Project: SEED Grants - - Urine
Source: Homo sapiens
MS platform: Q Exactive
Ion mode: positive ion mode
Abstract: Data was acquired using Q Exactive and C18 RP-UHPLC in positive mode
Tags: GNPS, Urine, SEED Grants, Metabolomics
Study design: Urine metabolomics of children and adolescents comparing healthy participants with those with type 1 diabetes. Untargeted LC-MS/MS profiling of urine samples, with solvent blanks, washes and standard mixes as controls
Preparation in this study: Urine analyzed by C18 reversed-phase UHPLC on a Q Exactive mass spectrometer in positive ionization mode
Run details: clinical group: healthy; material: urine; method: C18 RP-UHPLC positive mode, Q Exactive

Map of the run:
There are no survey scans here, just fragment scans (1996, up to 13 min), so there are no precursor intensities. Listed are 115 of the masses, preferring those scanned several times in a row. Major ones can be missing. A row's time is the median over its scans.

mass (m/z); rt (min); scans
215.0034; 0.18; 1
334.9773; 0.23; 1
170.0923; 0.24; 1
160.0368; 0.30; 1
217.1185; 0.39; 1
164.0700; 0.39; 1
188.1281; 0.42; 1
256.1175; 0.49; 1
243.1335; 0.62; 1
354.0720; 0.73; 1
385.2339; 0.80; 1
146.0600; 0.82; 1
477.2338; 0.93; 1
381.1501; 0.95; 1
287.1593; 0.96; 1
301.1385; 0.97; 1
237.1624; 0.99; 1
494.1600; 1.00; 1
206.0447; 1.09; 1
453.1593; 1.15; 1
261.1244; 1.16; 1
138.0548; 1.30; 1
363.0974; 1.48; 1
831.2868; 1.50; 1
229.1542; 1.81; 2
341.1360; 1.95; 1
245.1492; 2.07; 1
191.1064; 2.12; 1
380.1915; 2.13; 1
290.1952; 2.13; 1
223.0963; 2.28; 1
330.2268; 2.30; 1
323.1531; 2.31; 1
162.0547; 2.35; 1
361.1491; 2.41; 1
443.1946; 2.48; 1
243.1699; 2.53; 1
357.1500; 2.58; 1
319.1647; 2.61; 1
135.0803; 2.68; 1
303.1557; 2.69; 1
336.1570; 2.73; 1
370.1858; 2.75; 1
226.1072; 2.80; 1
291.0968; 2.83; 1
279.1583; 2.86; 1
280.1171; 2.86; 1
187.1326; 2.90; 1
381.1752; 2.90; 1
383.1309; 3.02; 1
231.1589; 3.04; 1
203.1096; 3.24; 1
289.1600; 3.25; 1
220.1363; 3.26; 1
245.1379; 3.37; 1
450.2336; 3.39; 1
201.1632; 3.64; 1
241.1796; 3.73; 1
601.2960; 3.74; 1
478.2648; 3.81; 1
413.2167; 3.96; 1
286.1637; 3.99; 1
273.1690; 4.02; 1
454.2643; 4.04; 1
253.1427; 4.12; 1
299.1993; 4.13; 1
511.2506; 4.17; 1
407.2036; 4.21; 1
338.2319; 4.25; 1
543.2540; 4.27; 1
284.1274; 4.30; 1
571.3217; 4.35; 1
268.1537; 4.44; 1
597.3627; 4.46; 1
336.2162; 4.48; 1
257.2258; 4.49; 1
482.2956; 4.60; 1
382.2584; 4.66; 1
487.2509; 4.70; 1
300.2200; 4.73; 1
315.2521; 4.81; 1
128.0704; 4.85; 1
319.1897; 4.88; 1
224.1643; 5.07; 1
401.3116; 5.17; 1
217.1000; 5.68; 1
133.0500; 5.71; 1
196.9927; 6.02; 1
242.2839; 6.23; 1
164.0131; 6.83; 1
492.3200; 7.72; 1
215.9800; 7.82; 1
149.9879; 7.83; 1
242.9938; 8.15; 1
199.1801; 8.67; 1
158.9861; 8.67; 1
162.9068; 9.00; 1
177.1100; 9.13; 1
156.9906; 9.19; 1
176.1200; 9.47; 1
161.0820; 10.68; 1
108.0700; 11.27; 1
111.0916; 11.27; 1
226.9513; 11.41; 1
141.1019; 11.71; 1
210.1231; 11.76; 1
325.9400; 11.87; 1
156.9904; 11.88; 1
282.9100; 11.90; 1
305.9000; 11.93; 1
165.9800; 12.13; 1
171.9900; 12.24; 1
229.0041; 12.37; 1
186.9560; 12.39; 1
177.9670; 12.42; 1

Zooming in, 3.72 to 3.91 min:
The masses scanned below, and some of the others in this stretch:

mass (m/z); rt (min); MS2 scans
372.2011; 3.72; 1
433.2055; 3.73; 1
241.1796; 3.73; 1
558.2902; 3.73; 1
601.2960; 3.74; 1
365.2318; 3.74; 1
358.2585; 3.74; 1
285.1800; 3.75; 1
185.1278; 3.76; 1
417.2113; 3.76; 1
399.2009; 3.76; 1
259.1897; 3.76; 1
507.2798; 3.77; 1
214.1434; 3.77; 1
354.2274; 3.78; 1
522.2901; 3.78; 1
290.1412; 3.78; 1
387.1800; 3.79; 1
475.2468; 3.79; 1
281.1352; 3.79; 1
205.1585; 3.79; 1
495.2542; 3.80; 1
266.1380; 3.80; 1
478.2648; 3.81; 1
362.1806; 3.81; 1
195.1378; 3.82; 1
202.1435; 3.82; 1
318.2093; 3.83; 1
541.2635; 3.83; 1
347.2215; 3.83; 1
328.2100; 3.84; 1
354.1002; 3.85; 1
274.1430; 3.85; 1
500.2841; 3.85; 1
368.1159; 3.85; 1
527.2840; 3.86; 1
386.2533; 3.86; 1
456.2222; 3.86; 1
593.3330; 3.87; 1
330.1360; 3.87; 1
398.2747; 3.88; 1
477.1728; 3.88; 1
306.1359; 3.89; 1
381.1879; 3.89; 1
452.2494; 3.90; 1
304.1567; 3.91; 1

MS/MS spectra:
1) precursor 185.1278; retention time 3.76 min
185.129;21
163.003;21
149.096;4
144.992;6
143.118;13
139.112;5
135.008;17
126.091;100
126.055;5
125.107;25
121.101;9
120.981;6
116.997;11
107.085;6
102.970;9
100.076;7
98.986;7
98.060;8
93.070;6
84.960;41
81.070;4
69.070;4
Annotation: Ion C9H17N2O2+, likely [M+H]+ of C9H16N2O2; structure open. Estimated probability 0.75.
Possible structures for C9H16N2O2 [M+H]+ (probability):
- 0.46 N-[3-(2-oxopyrrolidin-1-yl)propyl]acetamide, CC(=O)NCCCN1CCCC1=O
- 0.54 not listed
Annotated peaks:
- m/z 69.070 C5H9+
- m/z 81.070 C6H9+
- m/z 93.070 C7H9+ loss of C2H8N2O2
- m/z 98.060 C5H8NO+ loss of C4H9NO
- m/z 100.076 C5H10NO+ loss of C4H7NO
- m/z 107.085 C8H11+ loss of CH6N2O2
- m/z 125.107 C7H13N2+ loss of C2H4O2
- m/z 126.055 C6H8NO2+ loss of C3H9N
- m/z 126.091 C7H12NO+ loss of C2H5NO
- m/z 143.118 C7H15N2O+ loss of C2H2O
- m/z 185.129 C9H17N2O2+ (precursor)

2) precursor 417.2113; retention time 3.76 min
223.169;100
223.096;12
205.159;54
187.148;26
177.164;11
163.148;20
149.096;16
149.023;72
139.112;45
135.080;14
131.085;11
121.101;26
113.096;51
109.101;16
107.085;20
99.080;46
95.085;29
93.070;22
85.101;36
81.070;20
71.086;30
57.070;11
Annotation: Ion C20H33O9+, likely [M+H]+ of C20H32O9; structure open. Estimated probability 0.79.
Annotated peaks:
- m/z 57.070 C4H9+
- m/z 71.086 C5H11+
- m/z 81.070 C6H9+
- m/z 85.101 C6H13+
- m/z 93.070 C7H9+
- m/z 95.085 C7H11+
- m/z 99.080 C6H11O+
- m/z 107.085 C8H11+
- m/z 109.101 C8H13+
- m/z 113.096 C7H13O+
- m/z 121.101 C9H13+
- m/z 131.085 C10H11+
- m/z 135.080 C9H11O+
- m/z 139.112 C9H15O+
- m/z 149.023 C8H5O3+
- m/z 149.096 C10H13O+
- m/z 163.148 C12H19+
- m/z 177.164 C13H21+
- m/z 187.148 C14H19+
- m/z 205.159 C14H21O+
- m/z 223.096 C12H15O4+
- m/z 223.169 C14H23O2+

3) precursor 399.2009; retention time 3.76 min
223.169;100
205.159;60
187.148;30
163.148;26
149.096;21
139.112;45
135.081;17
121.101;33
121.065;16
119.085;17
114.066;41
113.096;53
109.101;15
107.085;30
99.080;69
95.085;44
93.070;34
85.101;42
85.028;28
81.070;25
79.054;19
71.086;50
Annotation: Comes out with scan 2, and together they fit one molecule, C20H32O9, as [M+H]+ there and [M+H-H2O]+ here. So this ion is probably C20H31O8+.
Annotated peaks:
- m/z 71.086 C5H11+
- m/z 79.054 C6H7+
- m/z 81.070 C6H9+
- m/z 85.028 C4H5O2+
- m/z 85.101 C6H13+
- m/z 93.070 C7H9+
- m/z 95.085 C7H11+
- m/z 99.080 C6H11O+
- m/z 107.085 C8H11+
- m/z 109.101 C8H13+
- m/z 113.096 C7H13O+
- m/z 119.085 C9H11+
- m/z 121.065 C8H9O+
- m/z 121.101 C9H13+
- m/z 135.081 C9H11O+
- m/z 139.112 C9H15O+
- m/z 149.096 C10H13O+
- m/z 163.148 C12H19+
- m/z 187.148 C14H19+
- m/z 205.159 C14H21O+
- m/z 223.169 C14H23O2+

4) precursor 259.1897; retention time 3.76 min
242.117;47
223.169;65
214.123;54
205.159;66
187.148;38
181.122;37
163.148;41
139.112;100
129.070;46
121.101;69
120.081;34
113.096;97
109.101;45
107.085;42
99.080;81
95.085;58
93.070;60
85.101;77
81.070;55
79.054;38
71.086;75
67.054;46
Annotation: Mass differences fit 2 H2O to 223.169, 3 H2O to 205.159. Fragments with one fitting formula: 120.081 C8H10N+, 113.096 C7H13O+, 109.101 C8H13+, 99.080 C6H11O+, 95.085 C7H11+, 85.101 C6H13+, 81.070 C6H9+, 71.086 C5H11+, 67.054 C5H7+. No confident formula. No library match.

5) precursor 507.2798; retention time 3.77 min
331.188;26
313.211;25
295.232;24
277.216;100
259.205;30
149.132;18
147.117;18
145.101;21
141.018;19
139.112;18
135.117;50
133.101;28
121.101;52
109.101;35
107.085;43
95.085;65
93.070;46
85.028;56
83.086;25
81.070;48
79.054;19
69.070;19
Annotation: Ion C24H43O11+, likely [M+H]+ of C24H42O11; structure open. Estimated probability 0.79.
Annotated peaks:
- m/z 69.070 C5H9+
- m/z 79.054 C6H7+
- m/z 81.070 C6H9+
- m/z 83.086 C6H11+
- m/z 85.028 C4H5O2+
- m/z 93.070 C7H9+
- m/z 95.085 C7H11+
- m/z 107.085 C8H11+
- m/z 109.101 C8H13+
- m/z 121.101 C9H13+
- m/z 133.101 C10H13+
- m/z 135.117 C10H15+
- m/z 139.112 C9H15O+
- m/z 141.018 C6H5O4+
- m/z 145.101 C11H13+
- m/z 147.117 C11H15+
- m/z 149.132 C11H17+
- m/z 259.205 C18H27O+
- m/z 277.216 C18H29O2+

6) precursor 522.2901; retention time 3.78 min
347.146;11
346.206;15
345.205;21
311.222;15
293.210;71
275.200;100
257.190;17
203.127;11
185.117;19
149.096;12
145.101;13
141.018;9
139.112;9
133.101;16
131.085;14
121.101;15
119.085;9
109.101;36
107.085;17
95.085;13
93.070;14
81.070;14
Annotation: Ion C24H44NO11+, likely [M+NH4]+ of C24H40O11; structure open. Estimated probability 0.97. Likely class: Fatty Acyls.
Annotated peaks:
- m/z 81.070 C6H9+
- m/z 93.070 C7H9+
- m/z 95.085 C7H11+
- m/z 107.085 C8H11+
- m/z 109.101 C8H13+
- m/z 119.085 C9H11+
- m/z 121.101 C9H13+
- m/z 131.085 C10H11+
- m/z 133.101 C10H13+
- m/z 139.112 C9H15O+
- m/z 141.018 C6H5O4+
- m/z 145.101 C11H13+
- m/z 149.096 C10H13O+
- m/z 185.117 C10H17O3+
- m/z 203.127 C10H19O4+
- m/z 257.190 C18H25O+
- m/z 275.200 C18H27O2+
- m/z 293.210 C18H29O3+
- m/z 311.222 C18H31O4+
- m/z 345.205 C21H29O4+

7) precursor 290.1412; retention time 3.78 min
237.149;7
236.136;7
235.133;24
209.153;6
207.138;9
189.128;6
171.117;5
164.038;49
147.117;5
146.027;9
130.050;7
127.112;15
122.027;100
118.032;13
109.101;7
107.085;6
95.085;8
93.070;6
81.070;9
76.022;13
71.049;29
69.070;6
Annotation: Ion C13H24NO4S+, likely [M+H]+ of C13H23NO4S; structure open. Estimated probability 0.85. Likely class: Carboxylic acids and derivatives. This scan alone may not settle the call.
Annotated peaks:
- m/z 69.070 C5H9+
- m/z 71.049 C4H7O+
- m/z 76.022 C2H6NS+
- m/z 81.070 C6H9+
- m/z 93.070 C7H9+
- m/z 95.085 C7H11+
- m/z 107.085 C8H11+
- m/z 109.101 C8H13+
- m/z 118.032 C4H8NOS+
- m/z 122.027 C3H8NO2S+
- m/z 127.112 C8H15O+
- m/z 130.050 C5H8NO3+
- m/z 146.027 C5H8NO2S+
- m/z 147.117 C11H15+
- m/z 164.038 C5H10NO3S+
- m/z 189.128 C13H17O+
- m/z 207.138 C13H19O2+
- m/z 209.153 C13H21O2+ loss of H3NO2S

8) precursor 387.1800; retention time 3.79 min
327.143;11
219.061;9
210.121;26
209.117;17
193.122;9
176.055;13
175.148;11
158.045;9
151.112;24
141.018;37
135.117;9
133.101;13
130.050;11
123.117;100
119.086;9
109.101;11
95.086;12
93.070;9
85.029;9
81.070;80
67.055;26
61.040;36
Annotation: Fragments with one fitting formula: 151.112 C10H15O+, 135.117 C10H15+, 133.101 C10H13+, 130.050 C5H8NO3+, 123.117 C9H15+, 119.086 C9H11+, 109.101 C8H13+, 95.086 C7H11+, 93.070 C7H9+, 85.029 C4H5O2+, 81.070 C6H9+, 67.055 C5H7+. No confident formula. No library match.

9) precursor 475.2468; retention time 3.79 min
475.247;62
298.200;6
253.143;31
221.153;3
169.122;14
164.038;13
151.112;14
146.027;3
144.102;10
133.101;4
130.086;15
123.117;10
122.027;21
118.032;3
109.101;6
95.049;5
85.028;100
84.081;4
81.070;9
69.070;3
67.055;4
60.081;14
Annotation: Ion C22H39N2O7S+, likely [M+H]+ of C22H38N2O7S; structure open. Estimated probability 0.79.
Possible structures for C22H38N2O7S [M+H]+ (probability):
- 0.15 CCCCCC=CC(CC(=O)OC(CC(=O)[O-])C[N+](C)(C)C)SCC(NC(C)=O)C(=O)O (in silico)
- 0.85 not listed
Annotated peaks:
- m/z 60.081 C3H10N+
- m/z 67.055 C5H7+
- m/z 81.070 C6H9+
- m/z 85.028 C4H5O2+
- m/z 95.049 C6H7O+
- m/z 109.101 C8H13+
- m/z 122.027 C3H8NO2S+
- m/z 123.117 C9H15+
- m/z 130.086 C6H12NO2+
- m/z 133.101 C10H13+
- m/z 144.102 C7H14NO2+
- m/z 151.112 C10H15O+
- m/z 164.038 C5H10NO3S+
- m/z 169.122 C10H17O2+
- m/z 253.143 C14H21O4+
- m/z 298.200 C16H28NO4+
- m/z 475.247 C22H39N2O7S+ (precursor)

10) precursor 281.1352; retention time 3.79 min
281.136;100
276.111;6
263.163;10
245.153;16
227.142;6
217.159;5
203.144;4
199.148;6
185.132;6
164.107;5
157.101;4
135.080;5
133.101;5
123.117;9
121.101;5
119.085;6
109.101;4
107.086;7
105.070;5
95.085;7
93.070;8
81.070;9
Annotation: Composition C13H22NaO5+; not identified further. This ion alone may not settle the call. Estimated probability 0.92.
Annotated peaks:
- m/z 81.070 C6H9+
- m/z 93.070 C7H9+
- m/z 95.085 C7H11+
- m/z 105.070 C8H9+
- m/z 107.086 C8H11+
- m/z 109.101 C8H13+
- m/z 119.085 C9H11+
- m/z 121.101 C9H13+
- m/z 123.117 C9H15+
- m/z 133.101 C10H13+
- m/z 135.080 C9H11O+
- m/z 157.101 C12H13+
- m/z 281.136 C13H22NaO5+ (precursor)

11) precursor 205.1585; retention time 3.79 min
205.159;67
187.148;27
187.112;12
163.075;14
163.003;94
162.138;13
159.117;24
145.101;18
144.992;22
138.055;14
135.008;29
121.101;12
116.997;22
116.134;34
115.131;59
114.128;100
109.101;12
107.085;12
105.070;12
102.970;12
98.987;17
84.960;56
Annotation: Tentative composition C14H21O+. Some main peaks are unassigned, so the spectrum may be mixed.

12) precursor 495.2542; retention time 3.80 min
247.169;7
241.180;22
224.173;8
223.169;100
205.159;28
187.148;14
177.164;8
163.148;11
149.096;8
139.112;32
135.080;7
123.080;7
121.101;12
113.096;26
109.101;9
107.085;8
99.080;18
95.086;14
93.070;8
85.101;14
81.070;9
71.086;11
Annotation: Fragments with one fitting formula: 163.148 C12H19+, 149.096 C10H13O+, 139.112 C9H15O+, 123.080 C8H11O+, 121.101 C9H13+, 113.096 C7H13O+, 109.101 C8H13+, 107.085 C8H11+, 99.080 C6H11O+, 95.086 C7H11+, 93.070 C7H9+, 85.101 C6H13+, 81.070 C6H9+, 71.086 C5H11+. Candidate ion formulas, none certain: C21H39N2O11+ 0.41. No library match.

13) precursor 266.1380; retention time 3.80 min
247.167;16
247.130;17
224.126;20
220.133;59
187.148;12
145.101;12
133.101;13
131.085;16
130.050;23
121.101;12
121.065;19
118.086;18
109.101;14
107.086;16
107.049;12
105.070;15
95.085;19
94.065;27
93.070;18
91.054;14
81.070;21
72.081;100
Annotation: Composition C14H20NO4+; not identified further. Estimated probability 0.99. Likely class: Carboxylic acids and derivatives.
Annotated peaks:
- m/z 72.081 C4H10N+
- m/z 81.070 C6H9+
- m/z 91.054 C7H7+
- m/z 93.070 C7H9+
- m/z 94.065 C6H8N+
- m/z 95.085 C7H11+
- m/z 105.070 C8H9+
- m/z 107.049 C7H7O+
- m/z 107.086 C8H11+
- m/z 109.101 C8H13+
- m/z 118.086 C5H12NO2+
- m/z 121.065 C8H9O+
- m/z 121.101 C9H13+
- m/z 130.050 C5H8NO3+
- m/z 131.085 C10H11+
- m/z 133.101 C10H13+
- m/z 145.101 C11H13+
- m/z 220.133 C13H18NO2+ loss of CH2O2

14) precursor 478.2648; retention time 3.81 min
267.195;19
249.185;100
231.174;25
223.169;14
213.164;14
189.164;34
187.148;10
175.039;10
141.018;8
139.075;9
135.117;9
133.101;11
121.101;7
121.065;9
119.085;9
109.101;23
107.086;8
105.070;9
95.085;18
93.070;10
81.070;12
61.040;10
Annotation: Tentative composition C22H40NO10+. This scan alone may not settle the call. Estimated probability 0.52.
Annotated peaks:
- m/z 81.070 C6H9+
- m/z 93.070 C7H9+
- m/z 95.085 C7H11+
- m/z 105.070 C8H9+
- m/z 107.086 C8H11+
- m/z 109.101 C8H13+
- m/z 119.085 C9H11+
- m/z 121.065 C8H9O+
- m/z 121.101 C9H13+
- m/z 133.101 C10H13+
- m/z 135.117 C10H15+
- m/z 139.075 C8H11O2+
- m/z 141.018 C6H5O4+
- m/z 175.039 C10H7O3+
- m/z 187.148 C14H19+
- m/z 189.164 C14H21+
- m/z 213.164 C16H21+
- m/z 223.169 C14H23O2+
- m/z 231.174 C16H23O+
- m/z 249.185 C16H25O2+
- m/z 267.195 C16H27O3+

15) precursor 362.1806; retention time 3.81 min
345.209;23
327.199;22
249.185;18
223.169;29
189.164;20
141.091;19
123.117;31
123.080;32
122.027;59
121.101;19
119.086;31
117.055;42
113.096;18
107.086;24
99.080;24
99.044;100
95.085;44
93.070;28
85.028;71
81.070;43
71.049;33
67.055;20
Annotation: Tentative composition C16H28NO8+. Estimated probability 0.59.
Annotated peaks:
- m/z 67.055 C5H7+
- m/z 71.049 C4H7O+
- m/z 81.070 C6H9+
- m/z 85.028 C4H5O2+
- m/z 93.070 C7H9+
- m/z 95.085 C7H11+
- m/z 99.044 C5H7O2+
- m/z 99.080 C6H11O+
- m/z 107.086 C8H11+
- m/z 113.096 C7H13O+
- m/z 117.055 C5H9O3+
- m/z 119.086 C9H11+
- m/z 121.101 C9H13+
- m/z 123.080 C8H11O+
- m/z 123.117 C9H15+
- m/z 141.091 C8H13O2+
- m/z 189.164 C14H21+
- m/z 223.169 C14H23O2+

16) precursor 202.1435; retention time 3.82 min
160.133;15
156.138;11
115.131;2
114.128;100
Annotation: [M+H]+ of C10H19NO3, probably N-Acetylaminooctanoic acid, CCCCCCC(NC(C)=O)C(=O)O. Estimated probability 0.73.
Possible structures for C10H19NO3 [M+H]+ (probability):
- 0.73 N-Acetylaminooctanoic acid, CCCCCCC(NC(C)=O)C(=O)O
- 0.27 not listed
Annotated peaks:
- m/z 114.128 C7H16N+ loss of C3H4O3
- m/z 156.138 C9H18NO+ loss of CH2O2
- m/z 160.133 C8H18NO2+ loss of C2H2O

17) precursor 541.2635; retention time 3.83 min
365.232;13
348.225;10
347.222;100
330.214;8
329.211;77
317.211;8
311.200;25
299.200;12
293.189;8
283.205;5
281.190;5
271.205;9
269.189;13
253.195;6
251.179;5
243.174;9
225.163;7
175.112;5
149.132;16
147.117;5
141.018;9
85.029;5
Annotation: [M+H]+ of C27H40O11; a weak lead is CC12CCC(OC3OC(C(=O)O)C(O)C(O)C3O)CC1CCC1C2C(=O)CC2(C)C1CCC2(O)C(=O)CO or something close to it. Estimated probability 0.52. Likely class: Steroids and steroid derivatives.
Possible structures for C27H40O11 [M+H]+ (probability):
- 0.33 CC12CCC(OC3OC(C(=O)O)C(O)C(O)C3O)CC1CCC1C2C(=O)CC2(C)C1CCC2(O)C(=O)CO
- 0.23 CC12CCC(O)CC1CCC1C2C(=O)CC2(C)C1CCC2(O)C(=O)COC1OC(C(=O)O)C(O)C(O)C1O
- 0.44 not listed
Annotated peaks:
- m/z 85.029 C4H5O2+
- m/z 141.018 C6H5O4+
- m/z 147.117 C11H15+
- m/z 149.132 C11H17+
- m/z 175.112 C12H15O+
- m/z 225.163 C17H21+
- m/z 243.174 C17H23O+
- m/z 251.179 C19H23+
- m/z 253.195 C19H25+
- m/z 269.189 C19H25O+
- m/z 271.205 C19H27O+
- m/z 281.190 C20H25O+
- m/z 283.205 C20H27O+
- m/z 293.189 C21H25O+
- m/z 299.200 C20H27O2+
- m/z 311.200 C21H27O2+
- m/z 317.211 C20H29O3+
- m/z 329.211 C21H29O3+
- m/z 347.222 C21H31O4+
- m/z 365.232 C21H33O5+

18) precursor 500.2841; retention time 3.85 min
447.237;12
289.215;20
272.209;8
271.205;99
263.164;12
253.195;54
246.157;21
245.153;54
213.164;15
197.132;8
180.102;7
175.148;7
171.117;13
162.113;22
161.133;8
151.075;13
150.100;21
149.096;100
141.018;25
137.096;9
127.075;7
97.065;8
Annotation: Tentative composition C25H42NO9+. Estimated probability 0.81. Likely class: Steroids and steroid derivatives.
Annotated peaks:
- m/z 97.065 C6H9O+
- m/z 127.075 C7H11O2+
- m/z 137.096 C9H13O+
- m/z 141.018 C6H5O4+
- m/z 149.096 C10H13O+
- m/z 151.075 C9H11O2+
- m/z 161.133 C12H17+
- m/z 162.113 C7H16NO3+
- m/z 171.117 C13H15+
- m/z 175.148 C13H19+
- m/z 180.102 C10H14NO2+
- m/z 197.132 C15H17+
- m/z 213.164 C16H21+
- m/z 245.153 C16H21O2+
- m/z 253.195 C19H25+
- m/z 263.164 C16H23O3+
- m/z 271.205 C19H27O+
- m/z 289.215 C19H29O2+
- m/z 447.237 C25H35O7+ loss of 2 H2O + NH3

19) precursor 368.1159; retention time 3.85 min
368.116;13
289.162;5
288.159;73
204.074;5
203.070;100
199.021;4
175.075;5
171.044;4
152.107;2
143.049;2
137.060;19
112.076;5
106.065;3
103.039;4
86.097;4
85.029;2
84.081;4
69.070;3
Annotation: Ion C17H22NO6S+, likely [M+H]+ of C17H21NO6S; structure open. Estimated probability 0.99.
Possible structures for C17H21NO6S [M+H]+ (probability):
- 0.21 COc1cc(C=CC=CC(=O)N2CCCCC2)ccc1OS(=O)(=O)O (in silico)
- 0.79 not listed
Annotated peaks:
- m/z 84.081 C5H10N+
- m/z 112.076 C6H10NO+
- m/z 137.060 C8H9O2+
- m/z 175.075 C11H11O2+
- m/z 203.070 C12H11O3+
- m/z 288.159 C17H22NO3+ loss of SO3
- m/z 368.116 C17H22NO6S+ (precursor)

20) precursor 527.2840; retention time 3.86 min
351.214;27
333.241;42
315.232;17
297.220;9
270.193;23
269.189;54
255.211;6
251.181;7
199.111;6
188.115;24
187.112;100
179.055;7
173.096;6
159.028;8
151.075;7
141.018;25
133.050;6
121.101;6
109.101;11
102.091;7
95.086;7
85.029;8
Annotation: Ion C27H43O10+, likely [M+H]+ of C27H42O10; structure open. Estimated probability 0.77. Likely class: Steroids and steroid derivatives.
Annotated peaks:
- m/z 85.029 C4H5O2+
- m/z 95.086 C7H11+
- m/z 109.101 C8H13+
- m/z 121.101 C9H13+
- m/z 133.050 C5H9O4+
- m/z 141.018 C6H5O4+
- m/z 151.075 C9H11O2+
- m/z 159.028 C6H7O5+
- m/z 173.096 C12H13O+
- m/z 179.055 C6H11O6+
- m/z 187.112 C13H15O+
- m/z 199.111 C14H15O+
- m/z 255.211 C19H27+
- m/z 269.189 C19H25O+
- m/z 297.220 C21H29O+
- m/z 315.232 C21H31O2+
- m/z 333.241 C21H33O3+

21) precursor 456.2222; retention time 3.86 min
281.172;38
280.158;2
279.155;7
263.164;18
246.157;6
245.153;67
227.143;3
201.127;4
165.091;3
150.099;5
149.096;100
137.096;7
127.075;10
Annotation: Ion C22H34NO9+, likely [M+NH4]+ of C22H30O9; structure open. Estimated probability 0.97. Likely class: Organooxygen compounds.
Annotated peaks:
- m/z 127.075 C7H11O2+
- m/z 137.096 C9H13O+
- m/z 149.096 C10H13O+
- m/z 201.127 C14H17O+
- m/z 245.153 C16H21O2+
- m/z 263.164 C16H23O3+

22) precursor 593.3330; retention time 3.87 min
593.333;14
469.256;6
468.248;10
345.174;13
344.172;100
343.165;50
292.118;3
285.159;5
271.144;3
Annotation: Ion C33H45N4O6+, likely [M+H]+ of C33H44N4O6; structure open. Estimated probability 0.74. Likely class: Tetrapyrroles and derivatives.
Possible structures for C33H44N4O6 [M+H]+ (probability):
- 0.16 CCC1=C(C)C(Cc2[nH]c(C=C3N=C(CC4NC(=O)C(C)C4CC)C(C)=C3CCC(=O)O)c(CCC(=O)O)c2C)NC1=O (in silico)
- 0.84 not listed
Annotated peaks:
- m/z 285.159 C17H21N2O2+
- m/z 343.165 C19H23N2O4+
- m/z 344.172 C19H24N2O4+•
- m/z 468.248 C26H34N3O5+
- m/z 593.333 C33H45N4O6+ (precursor)

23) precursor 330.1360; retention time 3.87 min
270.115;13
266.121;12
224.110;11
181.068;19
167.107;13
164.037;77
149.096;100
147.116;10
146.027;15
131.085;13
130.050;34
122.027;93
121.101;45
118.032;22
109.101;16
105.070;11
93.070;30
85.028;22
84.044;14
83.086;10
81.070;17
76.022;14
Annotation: Ion C15H24NO5S+, likely [M+H]+ of C15H23NO5S; structure open. Estimated probability 0.89.
Annotated peaks:
- m/z 76.022 C2H6NS+
- m/z 81.070 C6H9+
- m/z 83.086 C6H11+
- m/z 84.044 C4H6NO+
- m/z 85.028 C4H5O2+
- m/z 93.070 C7H9+
- m/z 105.070 C8H9+
- m/z 109.101 C8H13+
- m/z 118.032 C4H8NOS+
- m/z 121.101 C9H13+
- m/z 122.027 C3H8NO2S+
- m/z 130.050 C5H8NO3+
- m/z 131.085 C10H11+
- m/z 146.027 C5H8NO2S+
- m/z 147.116 C11H15+
- m/z 149.096 C10H13O+
- m/z 164.037 C5H10NO3S+
- m/z 167.107 C10H15O2+
- m/z 181.068 C10H13OS+
- m/z 224.110 C12H18NOS+
- m/z 266.121 C14H20NO2S+ loss of CH2O2 + H2O
- m/z 270.115 C13H20NO3S+ loss of C2H4O2

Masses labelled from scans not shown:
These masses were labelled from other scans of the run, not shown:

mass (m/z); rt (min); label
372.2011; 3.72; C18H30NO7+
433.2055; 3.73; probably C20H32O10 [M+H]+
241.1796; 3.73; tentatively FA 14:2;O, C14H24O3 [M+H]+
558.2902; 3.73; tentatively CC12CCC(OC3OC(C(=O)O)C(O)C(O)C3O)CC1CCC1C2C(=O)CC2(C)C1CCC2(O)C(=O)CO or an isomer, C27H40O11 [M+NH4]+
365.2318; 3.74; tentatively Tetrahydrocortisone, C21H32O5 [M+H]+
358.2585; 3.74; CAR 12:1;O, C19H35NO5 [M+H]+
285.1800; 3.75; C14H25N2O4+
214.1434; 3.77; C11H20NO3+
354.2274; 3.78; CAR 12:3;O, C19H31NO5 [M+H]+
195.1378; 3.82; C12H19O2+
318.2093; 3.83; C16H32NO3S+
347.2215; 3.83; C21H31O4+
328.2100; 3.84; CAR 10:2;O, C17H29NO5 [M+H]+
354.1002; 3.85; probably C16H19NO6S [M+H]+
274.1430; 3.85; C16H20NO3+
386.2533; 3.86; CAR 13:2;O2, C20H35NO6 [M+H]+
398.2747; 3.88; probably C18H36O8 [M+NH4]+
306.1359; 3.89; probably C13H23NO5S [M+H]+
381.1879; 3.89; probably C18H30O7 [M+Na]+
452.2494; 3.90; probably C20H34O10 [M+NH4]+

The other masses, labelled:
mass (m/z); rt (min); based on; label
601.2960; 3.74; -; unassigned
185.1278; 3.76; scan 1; probably C9H16N2O2 [M+H]+
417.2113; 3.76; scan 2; probably C20H32O9 [M+H]+
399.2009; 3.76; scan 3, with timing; probably [M+H-H2O]+ of the molecule that gives 417.2113 (C20H32O9)
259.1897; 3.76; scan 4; unassigned
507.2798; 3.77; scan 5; probably C24H42O11 [M+H]+
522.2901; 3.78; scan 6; probably C24H40O11 [M+NH4]+
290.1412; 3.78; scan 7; probably C13H23NO4S [M+H]+
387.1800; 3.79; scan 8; unassigned
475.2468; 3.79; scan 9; probably C22H38N2O7S [M+H]+
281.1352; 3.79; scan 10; probably C13H22NaO5+
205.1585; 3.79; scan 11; tentatively C14H21O+ (the spectrum may be mixed)
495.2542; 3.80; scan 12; unassigned
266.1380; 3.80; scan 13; C14H20NO4+
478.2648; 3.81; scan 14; tentatively C22H40NO10+
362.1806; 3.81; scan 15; tentatively C16H28NO8+
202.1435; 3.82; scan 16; likely N-Acetylaminooctanoic acid, C10H19NO3 [M+H]+
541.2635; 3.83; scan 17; tentatively CC12CCC(OC3OC(C(=O)O)C(O)C(O)C3O)CC1CCC1C2C(=O)CC2(C)C1CCC2(O)C(=O)CO or an isomer, C27H40O11 [M+H]+
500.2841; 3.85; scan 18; tentatively C25H42NO9+
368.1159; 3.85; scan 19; probably C17H21NO6S [M+H]+
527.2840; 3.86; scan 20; probably C27H42O10 [M+H]+
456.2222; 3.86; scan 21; probably C22H30O9 [M+NH4]+
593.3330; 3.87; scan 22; probably C33H44N4O6 [M+H]+
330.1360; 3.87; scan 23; probably C15H23NO5S [M+H]+
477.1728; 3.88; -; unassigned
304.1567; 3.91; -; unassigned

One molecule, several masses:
- At 3.76 min, 2 masses probably come from one molecule, C20H32O9: 417.2113 [M+H]+ and 399.2009 [M+H-H2O]+.